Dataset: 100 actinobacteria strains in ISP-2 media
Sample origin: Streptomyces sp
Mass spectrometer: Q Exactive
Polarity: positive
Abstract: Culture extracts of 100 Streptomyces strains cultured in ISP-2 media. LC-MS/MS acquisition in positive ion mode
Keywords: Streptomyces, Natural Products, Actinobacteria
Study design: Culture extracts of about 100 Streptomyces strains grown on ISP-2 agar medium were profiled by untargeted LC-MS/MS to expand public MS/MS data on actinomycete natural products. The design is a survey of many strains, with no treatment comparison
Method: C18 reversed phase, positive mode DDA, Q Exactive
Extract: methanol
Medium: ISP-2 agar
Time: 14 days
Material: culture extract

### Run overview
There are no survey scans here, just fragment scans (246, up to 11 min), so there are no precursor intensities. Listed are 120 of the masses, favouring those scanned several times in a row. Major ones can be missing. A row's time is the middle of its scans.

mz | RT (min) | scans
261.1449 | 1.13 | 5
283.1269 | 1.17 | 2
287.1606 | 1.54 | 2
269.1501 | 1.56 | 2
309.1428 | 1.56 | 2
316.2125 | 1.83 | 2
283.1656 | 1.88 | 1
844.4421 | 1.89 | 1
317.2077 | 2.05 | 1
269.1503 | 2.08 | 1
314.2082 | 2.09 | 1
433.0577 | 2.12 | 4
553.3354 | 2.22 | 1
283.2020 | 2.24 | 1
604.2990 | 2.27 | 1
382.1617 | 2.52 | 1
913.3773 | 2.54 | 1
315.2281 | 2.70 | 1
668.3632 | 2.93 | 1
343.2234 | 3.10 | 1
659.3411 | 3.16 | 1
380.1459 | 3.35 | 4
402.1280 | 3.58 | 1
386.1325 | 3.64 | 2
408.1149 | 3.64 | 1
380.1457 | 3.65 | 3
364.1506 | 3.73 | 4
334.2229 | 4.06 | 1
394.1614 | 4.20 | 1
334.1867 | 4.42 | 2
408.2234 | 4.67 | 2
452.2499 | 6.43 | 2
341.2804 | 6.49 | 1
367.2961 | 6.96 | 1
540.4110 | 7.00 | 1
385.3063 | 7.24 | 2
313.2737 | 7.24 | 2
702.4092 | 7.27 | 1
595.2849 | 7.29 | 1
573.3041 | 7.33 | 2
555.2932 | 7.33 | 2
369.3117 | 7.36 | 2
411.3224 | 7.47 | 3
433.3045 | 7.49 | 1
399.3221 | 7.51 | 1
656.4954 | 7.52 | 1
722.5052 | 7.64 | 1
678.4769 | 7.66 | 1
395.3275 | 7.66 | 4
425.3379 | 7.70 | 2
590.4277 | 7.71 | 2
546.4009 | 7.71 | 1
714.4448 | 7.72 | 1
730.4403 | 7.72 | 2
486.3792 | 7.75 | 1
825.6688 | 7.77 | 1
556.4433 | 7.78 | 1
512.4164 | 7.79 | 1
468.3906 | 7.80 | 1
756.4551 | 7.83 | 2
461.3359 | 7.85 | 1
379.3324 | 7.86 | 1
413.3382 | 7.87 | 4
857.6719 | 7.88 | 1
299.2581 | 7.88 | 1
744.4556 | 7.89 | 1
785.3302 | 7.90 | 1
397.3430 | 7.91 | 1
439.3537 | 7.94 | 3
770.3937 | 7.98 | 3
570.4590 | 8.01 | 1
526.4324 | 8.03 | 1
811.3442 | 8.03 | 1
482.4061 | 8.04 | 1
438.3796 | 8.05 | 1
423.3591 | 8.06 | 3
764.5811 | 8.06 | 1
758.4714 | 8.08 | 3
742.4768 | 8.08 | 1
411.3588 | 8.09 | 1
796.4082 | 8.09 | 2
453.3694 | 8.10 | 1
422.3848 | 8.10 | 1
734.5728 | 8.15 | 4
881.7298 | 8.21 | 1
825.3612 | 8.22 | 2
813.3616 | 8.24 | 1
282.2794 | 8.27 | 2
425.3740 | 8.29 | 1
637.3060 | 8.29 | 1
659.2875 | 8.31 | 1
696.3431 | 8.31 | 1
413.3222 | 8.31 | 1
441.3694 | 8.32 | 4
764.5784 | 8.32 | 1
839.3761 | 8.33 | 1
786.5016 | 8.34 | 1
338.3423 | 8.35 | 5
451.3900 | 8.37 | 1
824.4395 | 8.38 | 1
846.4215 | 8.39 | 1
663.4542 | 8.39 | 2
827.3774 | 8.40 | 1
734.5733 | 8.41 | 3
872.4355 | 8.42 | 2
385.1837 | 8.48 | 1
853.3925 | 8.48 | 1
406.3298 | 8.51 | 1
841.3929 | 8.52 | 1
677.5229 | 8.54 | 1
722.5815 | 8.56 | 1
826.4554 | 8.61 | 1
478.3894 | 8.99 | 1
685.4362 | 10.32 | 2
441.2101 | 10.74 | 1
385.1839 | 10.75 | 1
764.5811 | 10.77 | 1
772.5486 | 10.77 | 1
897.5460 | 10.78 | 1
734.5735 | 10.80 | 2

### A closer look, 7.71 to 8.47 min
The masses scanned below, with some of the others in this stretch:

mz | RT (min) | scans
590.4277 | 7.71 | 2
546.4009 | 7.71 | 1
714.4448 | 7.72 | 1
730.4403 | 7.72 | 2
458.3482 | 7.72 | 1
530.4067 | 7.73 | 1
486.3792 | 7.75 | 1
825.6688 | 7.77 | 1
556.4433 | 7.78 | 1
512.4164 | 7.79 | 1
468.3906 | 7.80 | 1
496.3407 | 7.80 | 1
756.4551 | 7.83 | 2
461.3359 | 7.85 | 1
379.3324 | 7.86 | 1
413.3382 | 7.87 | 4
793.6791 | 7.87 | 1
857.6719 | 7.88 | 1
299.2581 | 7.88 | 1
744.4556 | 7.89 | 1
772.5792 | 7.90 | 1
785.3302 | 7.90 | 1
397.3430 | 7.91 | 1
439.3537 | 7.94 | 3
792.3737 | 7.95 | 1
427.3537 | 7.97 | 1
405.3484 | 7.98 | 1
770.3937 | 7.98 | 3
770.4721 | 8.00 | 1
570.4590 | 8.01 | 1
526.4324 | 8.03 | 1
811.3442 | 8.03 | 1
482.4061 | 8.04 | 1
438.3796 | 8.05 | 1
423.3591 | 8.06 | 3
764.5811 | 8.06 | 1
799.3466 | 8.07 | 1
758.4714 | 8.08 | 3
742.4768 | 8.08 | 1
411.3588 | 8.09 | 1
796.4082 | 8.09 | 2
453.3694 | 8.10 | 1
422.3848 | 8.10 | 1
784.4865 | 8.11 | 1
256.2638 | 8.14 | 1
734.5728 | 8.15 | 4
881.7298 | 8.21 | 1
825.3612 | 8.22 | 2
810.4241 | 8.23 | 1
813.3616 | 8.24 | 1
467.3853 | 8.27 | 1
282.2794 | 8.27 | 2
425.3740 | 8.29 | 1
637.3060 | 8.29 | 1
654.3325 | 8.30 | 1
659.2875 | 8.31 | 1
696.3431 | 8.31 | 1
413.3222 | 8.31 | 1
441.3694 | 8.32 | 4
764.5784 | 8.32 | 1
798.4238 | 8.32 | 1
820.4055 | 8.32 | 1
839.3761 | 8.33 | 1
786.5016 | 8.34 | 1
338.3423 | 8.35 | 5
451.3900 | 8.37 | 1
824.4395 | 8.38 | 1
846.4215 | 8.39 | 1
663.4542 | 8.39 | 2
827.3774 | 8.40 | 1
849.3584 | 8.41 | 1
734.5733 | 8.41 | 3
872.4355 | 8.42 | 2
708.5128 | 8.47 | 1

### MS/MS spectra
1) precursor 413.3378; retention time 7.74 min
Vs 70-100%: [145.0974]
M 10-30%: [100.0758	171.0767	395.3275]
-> Ion formula C23H45N2O4+; adduct and structure open. Confidence 0.99.
Peak formulas, by exact mass:
100.0758 C5H10NO+
145.0974 C6H13N2O2+
171.0767 C7H11N2O3+
395.3275 C23H43N2O3+ loss of H2O

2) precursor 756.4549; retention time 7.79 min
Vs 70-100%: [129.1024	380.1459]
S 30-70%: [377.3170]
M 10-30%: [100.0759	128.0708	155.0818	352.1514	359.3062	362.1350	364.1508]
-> Likely formula C40H61N5O9 ([M+H]+, ion C40H62N5O9+). Confidence 0.77.
Peak formulas, by exact mass:
100.0759 C5H10NO+
128.0708 C6H10NO2+
129.1024 C6H13N2O+
155.0818 C7H11N2O2+
352.1514 C16H22N3O6+
359.3062 C23H39N2O+
362.1350 C17H20N3O6+
364.1508 C17H22N3O6+
377.3170 C23H41N2O2+
380.1459 C17H22N3O7+

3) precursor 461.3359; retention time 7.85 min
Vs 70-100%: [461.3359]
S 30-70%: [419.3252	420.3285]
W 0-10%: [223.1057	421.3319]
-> Likely formula C25H46N2O4 ([M+Na]+, ion C25H46N2NaO4+). Another ion of the same compound would help confirm this. Confidence 0.78.
Peak formulas, by exact mass:
223.1057 C9H16N2NaO3+
419.3252 C23H44N2NaO3+ loss of C2H2O
461.3359 C25H46N2NaO4+ precursor

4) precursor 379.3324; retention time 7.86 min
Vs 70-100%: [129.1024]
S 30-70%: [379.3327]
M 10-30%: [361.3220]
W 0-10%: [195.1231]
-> Best ion formula, uncertain: C23H43N2O2+. Confidence 0.88.
Peak formulas, by exact mass:
129.1024 C6H13N2O+
361.3220 C23H41N2O+ loss of H2O
379.3327 C23H43N2O2+ precursor

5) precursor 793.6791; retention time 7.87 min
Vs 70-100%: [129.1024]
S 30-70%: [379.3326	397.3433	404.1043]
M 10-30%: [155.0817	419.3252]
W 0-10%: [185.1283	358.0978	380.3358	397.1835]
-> By mass alone: 155.0817 C7H11N2O2+, 129.1024 C6H13N2O+.

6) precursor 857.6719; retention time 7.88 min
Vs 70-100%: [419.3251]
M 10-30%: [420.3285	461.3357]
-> Tentatively the lipid PC 40:3 (C48H90NO8P, [M+NH4]+). Confidence 0.57.
Peak formulas, by exact mass:
419.3251 C25H43N2O3+

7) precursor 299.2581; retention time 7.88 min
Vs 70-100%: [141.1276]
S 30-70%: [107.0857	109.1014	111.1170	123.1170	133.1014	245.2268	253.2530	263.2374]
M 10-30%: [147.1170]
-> Best ion formula, uncertain: C18H35O3+. Confidence 0.79.
Peak formulas, by exact mass:
107.0857 C8H11+
109.1014 C8H13+ loss of C10H22O3
111.1170 C8H15+ loss of C10H20O3
123.1170 C9H15+ loss of C9H20O3
133.1014 C10H13+
141.1276 C9H17O+ loss of C9H18O2
147.1170 C11H15+
245.2268 C18H29+ loss of 3 H2O
253.2530 C17H33O+ loss of CH2O2
263.2374 C18H31O+ loss of 2 H2O

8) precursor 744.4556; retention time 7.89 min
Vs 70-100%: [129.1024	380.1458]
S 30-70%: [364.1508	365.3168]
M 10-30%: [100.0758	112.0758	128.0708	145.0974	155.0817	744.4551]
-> By mass alone: 155.0817 C7H11N2O2+, 145.0974 C6H13N2O2+, 129.1024 C6H13N2O+, 128.0708 C6H10NO2+, 112.0758 C6H10NO+, 100.0758 C5H10NO+.

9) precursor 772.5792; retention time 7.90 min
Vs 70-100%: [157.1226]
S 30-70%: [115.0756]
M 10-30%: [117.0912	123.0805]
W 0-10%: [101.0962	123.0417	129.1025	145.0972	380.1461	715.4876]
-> Best ion formula, uncertain: C39H82NO13+. Confidence 0.53.
Candidates for C39H78O13 [M+NH4]+, with the chance of each:
C=CCOCC(C)OCC(C)OCC(C)OCC(C)OCC(C)OCC(C)OCC(C)OCC(C)OCC(C)OCC(C)OCC(C)OCC(C)O (in silico) (0.09)
C=CCOC(C)COC(C)COC(C)COC(C)COC(C)COC(C)COC(C)COC(C)COC(C)COC(C)COC(C)COC(C)CO (in silico) (0.04)
not listed (0.87)
Peak formulas, by exact mass:
101.0962 C6H13O+
115.0756 C6H11O2+
117.0912 C6H13O2+
123.0805 C8H11O+
157.1226 C9H17O2+

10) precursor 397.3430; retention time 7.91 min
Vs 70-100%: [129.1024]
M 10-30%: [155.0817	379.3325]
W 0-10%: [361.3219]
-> Ion formula C23H45N2O3+; adduct and structure open. Confidence 0.99. Class: Carboxylic acids and derivatives.
Peak formulas, by exact mass:
129.1024 C6H13N2O+
155.0817 C7H11N2O2+
361.3219 C23H41N2O+ loss of 2 H2O
379.3325 C23H43N2O2+ loss of H2O

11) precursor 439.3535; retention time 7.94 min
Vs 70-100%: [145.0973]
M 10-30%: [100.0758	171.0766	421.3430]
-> Likely formula C25H46N2O4 ([M+H]+, ion C25H47N2O4+). Confidence 0.84. Class: Carboxylic acids and derivatives.
Peak formulas, by exact mass:
100.0758 C5H10NO+
145.0973 C6H13N2O2+
171.0766 C7H11N2O3+
421.3430 C25H45N2O3+ loss of H2O

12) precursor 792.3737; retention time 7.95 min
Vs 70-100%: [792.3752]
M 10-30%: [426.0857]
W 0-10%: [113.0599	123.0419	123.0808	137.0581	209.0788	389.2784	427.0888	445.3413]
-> By mass alone: 123.0808 C8H11O+, 113.0599 C6H9O2+.

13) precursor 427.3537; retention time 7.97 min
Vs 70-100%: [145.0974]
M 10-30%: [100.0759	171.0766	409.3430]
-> Likely formula C24H46N2O4 ([M+H]+, ion C24H47N2O4+). Confidence 0.94. Class: Carboxylic acids and derivatives.
Peak formulas, by exact mass:
100.0759 C5H10NO+
145.0974 C6H13N2O2+
171.0766 C7H11N2O3+
409.3430 C24H45N2O3+ loss of H2O

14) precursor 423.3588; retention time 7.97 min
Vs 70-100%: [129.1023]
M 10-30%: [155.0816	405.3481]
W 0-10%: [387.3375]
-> Ion formula C25H47N2O3+; adduct and structure open. Confidence 0.98.
Peak formulas, by exact mass:
129.1023 C6H13N2O+
155.0816 C7H11N2O2+
387.3375 C25H43N2O+ loss of 2 H2O
405.3481 C25H45N2O2+ loss of H2O

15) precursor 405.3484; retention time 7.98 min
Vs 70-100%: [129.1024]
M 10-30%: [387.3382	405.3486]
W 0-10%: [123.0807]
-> Best ion formula, uncertain: C25H45N2O2+. Confidence 0.58.
Peak formulas, by exact mass:
123.0807 C8H11O+
129.1024 C6H13N2O+
387.3382 C25H43N2O+ loss of H2O
405.3486 C25H45N2O2+ precursor

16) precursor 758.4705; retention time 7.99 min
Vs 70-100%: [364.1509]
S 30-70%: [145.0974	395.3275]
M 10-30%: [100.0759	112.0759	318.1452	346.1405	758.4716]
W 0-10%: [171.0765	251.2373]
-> Ion formula C40H64N5O9+; adduct and structure open. Confidence 0.98.
Peak formulas, by exact mass:
100.0759 C5H10NO+
112.0759 C6H10NO+
145.0974 C6H13N2O2+
171.0765 C7H11N2O3+
251.2373 C17H31O+
318.1452 C16H20N3O4+
346.1405 C17H20N3O5+
364.1509 C17H22N3O6+
395.3275 C23H43N2O3+
758.4716 C40H64N5O9+ precursor

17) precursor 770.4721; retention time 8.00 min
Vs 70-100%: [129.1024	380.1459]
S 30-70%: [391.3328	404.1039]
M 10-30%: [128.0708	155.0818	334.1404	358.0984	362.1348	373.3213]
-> By mass alone: 129.1024 C6H13N2O+, 128.0708 C6H10NO2+.

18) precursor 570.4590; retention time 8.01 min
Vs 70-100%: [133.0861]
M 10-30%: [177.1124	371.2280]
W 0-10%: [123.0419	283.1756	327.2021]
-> Likely formula C29H60O9 ([M+NH4]+, ion C29H64NO9+). Confidence 0.92.
Candidates for C29H60O9 [M+NH4]+, with the chance of each:
CCCCCCCCCCCC(C)OCCOCCOCCOCCOCCOCCOCCOCCO (0.27)
CCCCCCCCCCCCCOCCOCCOCCOCCOCCOCCOCCOCCO (0.18)
not listed (0.55)
Peak formulas, by exact mass:
133.0861 C6H13O3+
177.1124 C8H17O4+
283.1756 C12H27O7+
327.2021 C14H31O8+
371.2280 C16H35O9+ loss of C13H29N

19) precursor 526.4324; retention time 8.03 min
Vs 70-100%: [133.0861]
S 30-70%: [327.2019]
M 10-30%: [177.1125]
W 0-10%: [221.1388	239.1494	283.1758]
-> Likely formula C27H56O8 ([M+NH4]+, ion C27H60NO8+). Confidence 0.98.
Candidates for C27H56O8 [M+NH4]+, with the chance of each:
CCCCCCCCCCCCCOCCOCCOCCOCCOCCOCCOCCO (0.17)
CCCCCCCCCCCC(C)OCCOCCOCCOCCOCCOCCOCCO (in silico) (0.09)
not listed (0.74)
Peak formulas, by exact mass:
239.1494 C10H23O6+
283.1758 C12H27O7+
327.2019 C14H31O8+ loss of C13H29N

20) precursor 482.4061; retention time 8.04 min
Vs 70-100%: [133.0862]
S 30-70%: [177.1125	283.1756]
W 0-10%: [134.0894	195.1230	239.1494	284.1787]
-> Likely formula C25H52O7 ([M+NH4]+, ion C25H56NO7+). Confidence 0.90.
Candidates for C25H52O7 [M+NH4]+, with the chance of each:
CCCCCCCCCCCCCOCCOCCOCCOCCOCCOCCO (0.24)
CCCCCCCCCCCC(C)OCCOCCOCCOCCOCCOCCO (in silico) (0.08)
not listed (0.68)
Peak formulas, by exact mass:
195.1230 C8H19O5+
239.1494 C10H23O6+
283.1756 C12H27O7+ loss of C13H29N

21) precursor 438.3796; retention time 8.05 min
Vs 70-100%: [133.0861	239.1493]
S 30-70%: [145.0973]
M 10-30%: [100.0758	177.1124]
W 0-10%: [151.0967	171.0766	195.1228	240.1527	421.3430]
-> Likely formula C23H48O6 ([M+NH4]+, ion C23H52NO6+). Confidence 0.90.
Candidates for C23H48O6 [M+NH4]+, with the chance of each:
2-[2-[2-[2-(2-tridecoxyethoxy)ethoxy]ethoxy]ethoxy]ethanol, CCCCCCCCCCCCCOCCOCCOCCOCCOCCO (0.13)
CCCCCCCCCCCC(C)OCCOCCOCCOCCOCCO (in silico) (0.12)
not listed (0.75)
Peak formulas, by exact mass:
151.0967 C6H15O4+
195.1228 C8H19O5+
239.1493 C10H23O6+ loss of C13H29N

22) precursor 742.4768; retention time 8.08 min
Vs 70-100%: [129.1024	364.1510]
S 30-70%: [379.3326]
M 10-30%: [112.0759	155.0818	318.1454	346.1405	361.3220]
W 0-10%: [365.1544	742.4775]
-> By mass alone: 155.0818 C7H11N2O2+, 129.1024 C6H13N2O+, 112.0759 C6H10NO+. Candidate ion formulas, none certain: C45H64N3O6+, score 0.13.

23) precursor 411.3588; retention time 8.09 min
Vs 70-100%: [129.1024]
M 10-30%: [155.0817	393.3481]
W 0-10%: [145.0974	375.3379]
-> Likely formula C24H46N2O3 ([M+H]+, ion C24H47N2O3+). Confidence 0.84.
Candidates for C24H46N2O3 [M+H]+, with the chance of each:
CCCCCCCCCCCCCCCC(O)CC(=O)NC1CCCCNC1=O (in silico) (0.17)
not listed (0.83)
Peak formulas, by exact mass:
129.1024 C6H13N2O+
145.0974 C6H13N2O2+
155.0817 C7H11N2O2+
375.3379 C24H43N2O+ loss of 2 H2O
393.3481 C24H45N2O2+ loss of H2O

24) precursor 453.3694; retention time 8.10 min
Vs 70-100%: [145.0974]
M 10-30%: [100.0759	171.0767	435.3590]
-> Level 4: C26H48N2O4 | [M+H]+.
Peak formulas, by exact mass:
100.0759 C5H10NO+
145.0974 C6H13N2O2+
171.0767 C7H11N2O3+
435.3590 C26H47N2O3+ loss of H2O

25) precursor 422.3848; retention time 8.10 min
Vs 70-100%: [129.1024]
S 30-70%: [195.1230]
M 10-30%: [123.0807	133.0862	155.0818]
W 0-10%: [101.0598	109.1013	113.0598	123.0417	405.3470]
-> By mass alone: 155.0818 C7H11N2O2+, 133.0862 C6H13O3+, 129.1024 C6H13N2O+, 123.0807 C8H11O+, 113.0598 C6H9O2+, 109.1013 C8H13+, 101.0598 C5H9O2+. Possible markers: 133.0862 (polyethylene glycol unit).

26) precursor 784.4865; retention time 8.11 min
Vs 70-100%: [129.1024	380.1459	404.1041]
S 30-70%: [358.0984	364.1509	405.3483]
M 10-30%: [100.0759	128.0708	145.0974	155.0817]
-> By mass alone: 155.0817 C7H11N2O2+, 145.0974 C6H13N2O2+, 129.1024 C6H13N2O+, 128.0708 C6H10NO2+, 100.0759 C5H10NO+.

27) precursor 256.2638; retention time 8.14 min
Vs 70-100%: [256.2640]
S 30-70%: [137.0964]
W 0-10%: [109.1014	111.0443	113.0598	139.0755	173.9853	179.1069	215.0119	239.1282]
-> Best ion formula, uncertain: C16H34NO+. This spectrum alone may not be enough to confirm it.

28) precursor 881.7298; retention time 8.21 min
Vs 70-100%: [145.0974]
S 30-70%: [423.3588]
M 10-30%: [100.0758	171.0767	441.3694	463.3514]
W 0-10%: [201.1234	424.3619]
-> Best ion formula, uncertain: C50H97N4O8+. Another ion of the same compound would help confirm this. Confidence 0.88.
Peak formulas, by exact mass:
100.0758 C5H10NO+
145.0974 C6H13N2O2+
171.0767 C7H11N2O3+
201.1234 C9H17N2O3+
423.3588 C25H47N2O3+
441.3694 C25H49N2O4+

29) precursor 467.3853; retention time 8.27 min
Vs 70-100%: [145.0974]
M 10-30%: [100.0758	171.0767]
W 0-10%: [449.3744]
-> Best ion formula, uncertain: C27H51N2O4+. Confidence 0.81.
Peak formulas, by exact mass:
100.0758 C5H10NO+
145.0974 C6H13N2O2+
171.0767 C7H11N2O3+
449.3744 C27H49N2O3+ loss of H2O

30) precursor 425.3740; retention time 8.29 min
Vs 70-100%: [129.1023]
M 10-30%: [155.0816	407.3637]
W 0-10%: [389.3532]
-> Likely formula C25H48N2O3 ([M+H]+, ion C25H49N2O3+). Confidence 0.92.
Peak formulas, by exact mass:
129.1023 C6H13N2O+
155.0816 C7H11N2O2+
389.3532 C25H45N2O+ loss of 2 H2O
407.3637 C25H47N2O2+ loss of H2O

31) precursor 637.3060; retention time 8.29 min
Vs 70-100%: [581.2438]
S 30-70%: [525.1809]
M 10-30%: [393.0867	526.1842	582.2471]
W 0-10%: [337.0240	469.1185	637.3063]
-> Best ion formula, uncertain: C33H51O8P2+. Confidence 0.58.
Candidates for C33H50O8P2 [M+H]+, with the chance of each:
CC(C)(C)c1ccc(OP2(=O)OCC3(CO2)COP(=O)(Oc2ccc(C(C)(C)C)cc2C(C)(C)C)OC3)c(C(C)(C)C)c1 (0.47)
not listed (0.53)
Peak formulas, by exact mass:
337.0240 C11H15O8P2+
393.0867 C15H23O8P2+
469.1185 C21H27O8P2+ loss of C12H24
525.1809 C25H35O8P2+ loss of C8H16
581.2438 C29H43O8P2+ loss of C4H8
637.3063 C33H51O8P2+ precursor

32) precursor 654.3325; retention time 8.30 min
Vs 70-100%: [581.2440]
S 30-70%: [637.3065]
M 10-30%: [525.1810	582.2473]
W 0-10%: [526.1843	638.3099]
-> Best ion formula, uncertain: C33H54NO8P2+. This spectrum alone may not be enough to confirm it. Confidence 0.61.
Candidates for C33H50O8P2 [M+NH4]+, with the chance of each:
CC(C)(C)c1ccc(OP2(=O)OCC3(CO2)COP(=O)(Oc2ccc(C(C)(C)C)cc2C(C)(C)C)OC3)c(C(C)(C)C)c1 (0.30)
not listed (0.70)
Peak formulas, by exact mass:
525.1810 C25H35O8P2+ loss of C8H19N
581.2440 C29H43O8P2+ loss of C4H11N
637.3065 C33H51O8P2+ loss of NH3

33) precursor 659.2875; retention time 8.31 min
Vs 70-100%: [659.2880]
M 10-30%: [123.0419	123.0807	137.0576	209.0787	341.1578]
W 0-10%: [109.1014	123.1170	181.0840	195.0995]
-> By mass alone: 123.1170 C9H15+, 123.0807 C8H11O+, 109.1014 C8H13+.

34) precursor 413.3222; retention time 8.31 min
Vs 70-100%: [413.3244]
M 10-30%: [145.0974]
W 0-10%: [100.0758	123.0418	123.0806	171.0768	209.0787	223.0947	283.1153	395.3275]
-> By mass alone: 145.0974 C6H13N2O2+, 100.0758 C5H10NO+.

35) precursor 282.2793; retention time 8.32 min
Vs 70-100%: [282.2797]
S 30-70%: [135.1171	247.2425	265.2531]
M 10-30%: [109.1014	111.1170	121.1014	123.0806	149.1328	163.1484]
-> Tentatively the lipid FA 18:1 amide (C18H35NO, [M+H]+). Confidence 0.51.
Peak formulas, by exact mass:
109.1014 C8H13+ loss of C10H23NO
111.1170 C8H15+ loss of C10H21NO
121.1014 C9H13+
123.0806 C8H11O+
135.1171 C10H15+
149.1328 C11H17+
247.2425 C18H31+ loss of H2O + NH3
265.2531 C18H33O+ loss of NH3
282.2797 C18H36NO+ precursor

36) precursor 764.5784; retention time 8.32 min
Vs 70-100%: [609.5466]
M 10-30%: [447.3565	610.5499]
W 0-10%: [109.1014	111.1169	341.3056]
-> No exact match. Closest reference: PC 30:0 ([M+H]+ 706.5381), shifted by +58.0419 (+C3H6O). Formula C41H82NO9P, [M+H]+. The formula is firmer than the structure.
Peak formulas, by exact mass:
109.1014 C8H13+
111.1169 C8H15+
609.5466 C38H73O5+ loss of C3H10NO4P

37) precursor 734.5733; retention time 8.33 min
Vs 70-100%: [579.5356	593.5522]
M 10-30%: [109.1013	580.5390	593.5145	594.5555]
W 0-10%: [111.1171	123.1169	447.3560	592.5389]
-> PE 35:0, C40H80NO8P, [M+H]+; phosphatidylethanolamine by its class-specific fragments.
Peak formulas, by exact mass:
109.1013 C8H13+
111.1171 C8H15+
123.1169 C9H15+
579.5356 C37H71O4+ loss of C3H10NO4P
593.5145 C37H69O5+
593.5522 C38H73O4+ loss of C2H8NO4P

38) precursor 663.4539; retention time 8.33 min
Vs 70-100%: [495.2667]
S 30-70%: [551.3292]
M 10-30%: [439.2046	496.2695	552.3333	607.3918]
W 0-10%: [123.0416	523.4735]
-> Likely Tris(2,4-di-tert-butylphenyl)phosphate, CC(C)(C)c1ccc(OP(=O)(Oc2ccc(C(C)(C)C)cc2C(C)(C)C)Oc2ccc(C(C)(C)C)cc2C(C)(C)C)c(C(C)(C)C)c1 (C42H63O4P, [M+H]+). Confidence 0.81. Class: Organic phosphoric acids and derivatives.
Candidates for C42H63O4P [M+H]+, with the chance of each:
Tris(2,4-di-tert-butylphenyl)phosphate, CC(C)(C)c1ccc(OP(=O)(Oc2ccc(C(C)(C)C)cc2C(C)(C)C)Oc2ccc(C(C)(C)C)cc2C(C)(C)C)c(C(C)(C)C)c1 (0.81)
not listed (0.19)
Peak formulas, by exact mass:
439.2046 C26H32O4P+
495.2667 C30H40O4P+ loss of C12H24
551.3292 C34H48O4P+ loss of C8H16
607.3918 C38H56O4P+ loss of C4H8

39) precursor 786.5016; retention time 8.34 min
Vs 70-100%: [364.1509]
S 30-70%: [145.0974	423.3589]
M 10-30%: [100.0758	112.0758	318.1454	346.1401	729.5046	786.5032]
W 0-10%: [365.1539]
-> Likely formula C42H67N5O9 ([M+H]+, ion C42H68N5O9+). Confidence 0.79.
Candidates for C42H67N5O9 [M+H]+, with the chance of each:
CCCCCCCCCCCCCCCC(OC(=O)C(CCCCN(O)C=O)NC(=O)C1COC(c2ccccc2)=N1)C(C)C(=O)NC1CCCCN(O)C1=O (in silico) (0.11)
not listed (0.89)
Peak formulas, by exact mass:
100.0758 C5H10NO+
112.0758 C6H10NO+
145.0974 C6H13N2O2+
318.1454 C16H20N3O4+
346.1401 C17H20N3O5+
364.1509 C17H22N3O6+
423.3589 C25H47N2O3+
729.5046 C40H67N5O7+•
786.5032 C42H68N5O9+ precursor

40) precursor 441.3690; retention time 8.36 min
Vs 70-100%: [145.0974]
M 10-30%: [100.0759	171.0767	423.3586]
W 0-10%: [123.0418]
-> Likely formula C25H48N2O4 ([M+H]+, ion C25H49N2O4+). Confidence 0.90.
Candidates for C25H48N2O4 [M+H]+, with the chance of each:
CCCCCCCCCCCCCCCC(O)C(C)C(=O)NC1CCCCN(O)C1=O (in silico) (0.15)
not listed (0.85)
Peak formulas, by exact mass:
100.0759 C5H10NO+
145.0974 C6H13N2O2+
171.0767 C7H11N2O3+
423.3586 C25H47N2O3+ loss of H2O

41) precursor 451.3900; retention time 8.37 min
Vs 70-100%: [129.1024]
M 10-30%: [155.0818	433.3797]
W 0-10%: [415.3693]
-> Best ion formula, uncertain: C27H51N2O3+. Confidence 0.68.
Peak formulas, by exact mass:
129.1024 C6H13N2O+
155.0818 C7H11N2O2+
415.3693 C27H47N2O+ loss of 2 H2O
433.3797 C27H49N2O2+ loss of H2O

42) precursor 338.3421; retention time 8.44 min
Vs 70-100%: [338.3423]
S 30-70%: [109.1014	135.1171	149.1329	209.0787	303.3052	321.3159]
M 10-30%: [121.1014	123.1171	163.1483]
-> Tentative: FA 22:1 amide (C22H43NO, [M+H]+). Double-bond position and branching are not determined.
Peak formulas, by exact mass:
109.1014 C8H13+
121.1014 C9H13+
123.1171 C9H15+
135.1171 C10H15+
149.1329 C11H17+
163.1483 C12H19+
303.3052 C22H39+ loss of H2O + NH3
321.3159 C22H41O+ loss of NH3
338.3423 C22H44NO+ precursor

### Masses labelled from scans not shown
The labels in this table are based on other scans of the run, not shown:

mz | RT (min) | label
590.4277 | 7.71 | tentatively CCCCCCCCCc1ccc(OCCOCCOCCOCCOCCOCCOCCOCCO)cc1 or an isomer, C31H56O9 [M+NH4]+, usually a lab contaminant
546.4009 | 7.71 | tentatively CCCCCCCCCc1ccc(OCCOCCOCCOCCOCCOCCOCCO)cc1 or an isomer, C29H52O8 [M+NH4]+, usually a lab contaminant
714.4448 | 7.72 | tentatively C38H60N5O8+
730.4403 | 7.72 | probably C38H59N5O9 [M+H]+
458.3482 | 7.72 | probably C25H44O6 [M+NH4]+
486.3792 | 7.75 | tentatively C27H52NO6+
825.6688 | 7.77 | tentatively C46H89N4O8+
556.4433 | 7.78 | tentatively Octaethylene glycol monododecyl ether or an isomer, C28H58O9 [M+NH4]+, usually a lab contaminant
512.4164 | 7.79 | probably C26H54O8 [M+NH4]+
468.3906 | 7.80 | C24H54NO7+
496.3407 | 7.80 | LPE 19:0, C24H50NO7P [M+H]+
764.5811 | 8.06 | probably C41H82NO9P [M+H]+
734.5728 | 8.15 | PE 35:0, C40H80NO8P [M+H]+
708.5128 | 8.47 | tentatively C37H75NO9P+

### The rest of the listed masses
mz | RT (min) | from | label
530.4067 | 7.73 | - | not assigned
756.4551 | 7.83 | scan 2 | probably C40H61N5O9 [M+H]+
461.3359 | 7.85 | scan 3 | probably C25H46N2O4 [M+Na]+
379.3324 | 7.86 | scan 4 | tentatively C23H43N2O2+
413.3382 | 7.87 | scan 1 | C23H45N2O4+
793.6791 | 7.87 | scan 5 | not assigned
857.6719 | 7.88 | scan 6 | tentatively PC 40:3, C48H90NO8P [M+NH4]+
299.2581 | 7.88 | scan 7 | tentatively C18H35O3+
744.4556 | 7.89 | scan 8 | not assigned
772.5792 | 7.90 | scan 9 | tentatively C39H82NO13+
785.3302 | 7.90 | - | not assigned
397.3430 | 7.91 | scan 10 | C23H45N2O3+
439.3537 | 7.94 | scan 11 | probably C25H46N2O4 [M+H]+
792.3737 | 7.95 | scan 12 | not assigned
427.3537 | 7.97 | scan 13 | probably C24H46N2O4 [M+H]+
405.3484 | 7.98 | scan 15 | tentatively C25H45N2O2+
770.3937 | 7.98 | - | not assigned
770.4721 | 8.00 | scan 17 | not assigned
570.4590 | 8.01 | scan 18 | probably C29H60O9 [M+NH4]+
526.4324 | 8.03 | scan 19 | probably C27H56O8 [M+NH4]+
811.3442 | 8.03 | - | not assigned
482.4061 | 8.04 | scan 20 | probably C25H52O7 [M+NH4]+
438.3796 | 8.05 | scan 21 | probably C23H48O6 [M+NH4]+
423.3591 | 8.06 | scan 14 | C25H47N2O3+
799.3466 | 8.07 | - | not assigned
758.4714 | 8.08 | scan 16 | C40H64N5O9+
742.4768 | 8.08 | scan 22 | not assigned
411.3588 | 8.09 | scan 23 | probably C24H46N2O3 [M+H]+
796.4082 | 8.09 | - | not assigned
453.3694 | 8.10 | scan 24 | probably C26H48N2O4 [M+H]+
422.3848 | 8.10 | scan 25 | not assigned
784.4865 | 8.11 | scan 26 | not assigned
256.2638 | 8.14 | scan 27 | tentatively C16H34NO+
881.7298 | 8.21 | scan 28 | tentatively C50H97N4O8+
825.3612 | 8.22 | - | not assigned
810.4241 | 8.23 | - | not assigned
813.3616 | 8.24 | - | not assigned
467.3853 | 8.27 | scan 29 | tentatively C27H51N2O4+
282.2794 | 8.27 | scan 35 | tentatively FA 18:1 amide, C18H35NO [M+H]+, usually a lab contaminant
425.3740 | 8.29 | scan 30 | probably C25H48N2O3 [M+H]+
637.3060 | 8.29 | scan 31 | tentatively C33H51O8P2+
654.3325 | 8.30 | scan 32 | tentatively C33H54NO8P2+
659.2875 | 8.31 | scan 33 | not assigned
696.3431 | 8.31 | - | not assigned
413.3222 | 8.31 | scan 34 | not assigned
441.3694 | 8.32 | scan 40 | probably C25H48N2O4 [M+H]+
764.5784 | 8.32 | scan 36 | probably C41H82NO9P [M+H]+
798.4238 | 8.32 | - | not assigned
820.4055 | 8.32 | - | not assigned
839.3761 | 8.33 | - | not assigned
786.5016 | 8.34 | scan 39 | probably C42H67N5O9 [M+H]+
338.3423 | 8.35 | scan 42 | tentatively FA 22:1 amide or an isomer, C22H43NO [M+H]+, usually a lab contaminant
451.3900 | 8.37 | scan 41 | tentatively C27H51N2O3+
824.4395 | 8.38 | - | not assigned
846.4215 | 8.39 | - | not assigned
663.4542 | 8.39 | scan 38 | likely Tris(2,4-di-tert-butylphenyl)phosphate, C42H63O4P [M+H]+, usually a lab contaminant
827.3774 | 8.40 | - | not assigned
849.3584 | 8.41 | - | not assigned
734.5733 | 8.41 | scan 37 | PE 35:0, C40H80NO8P [M+H]+
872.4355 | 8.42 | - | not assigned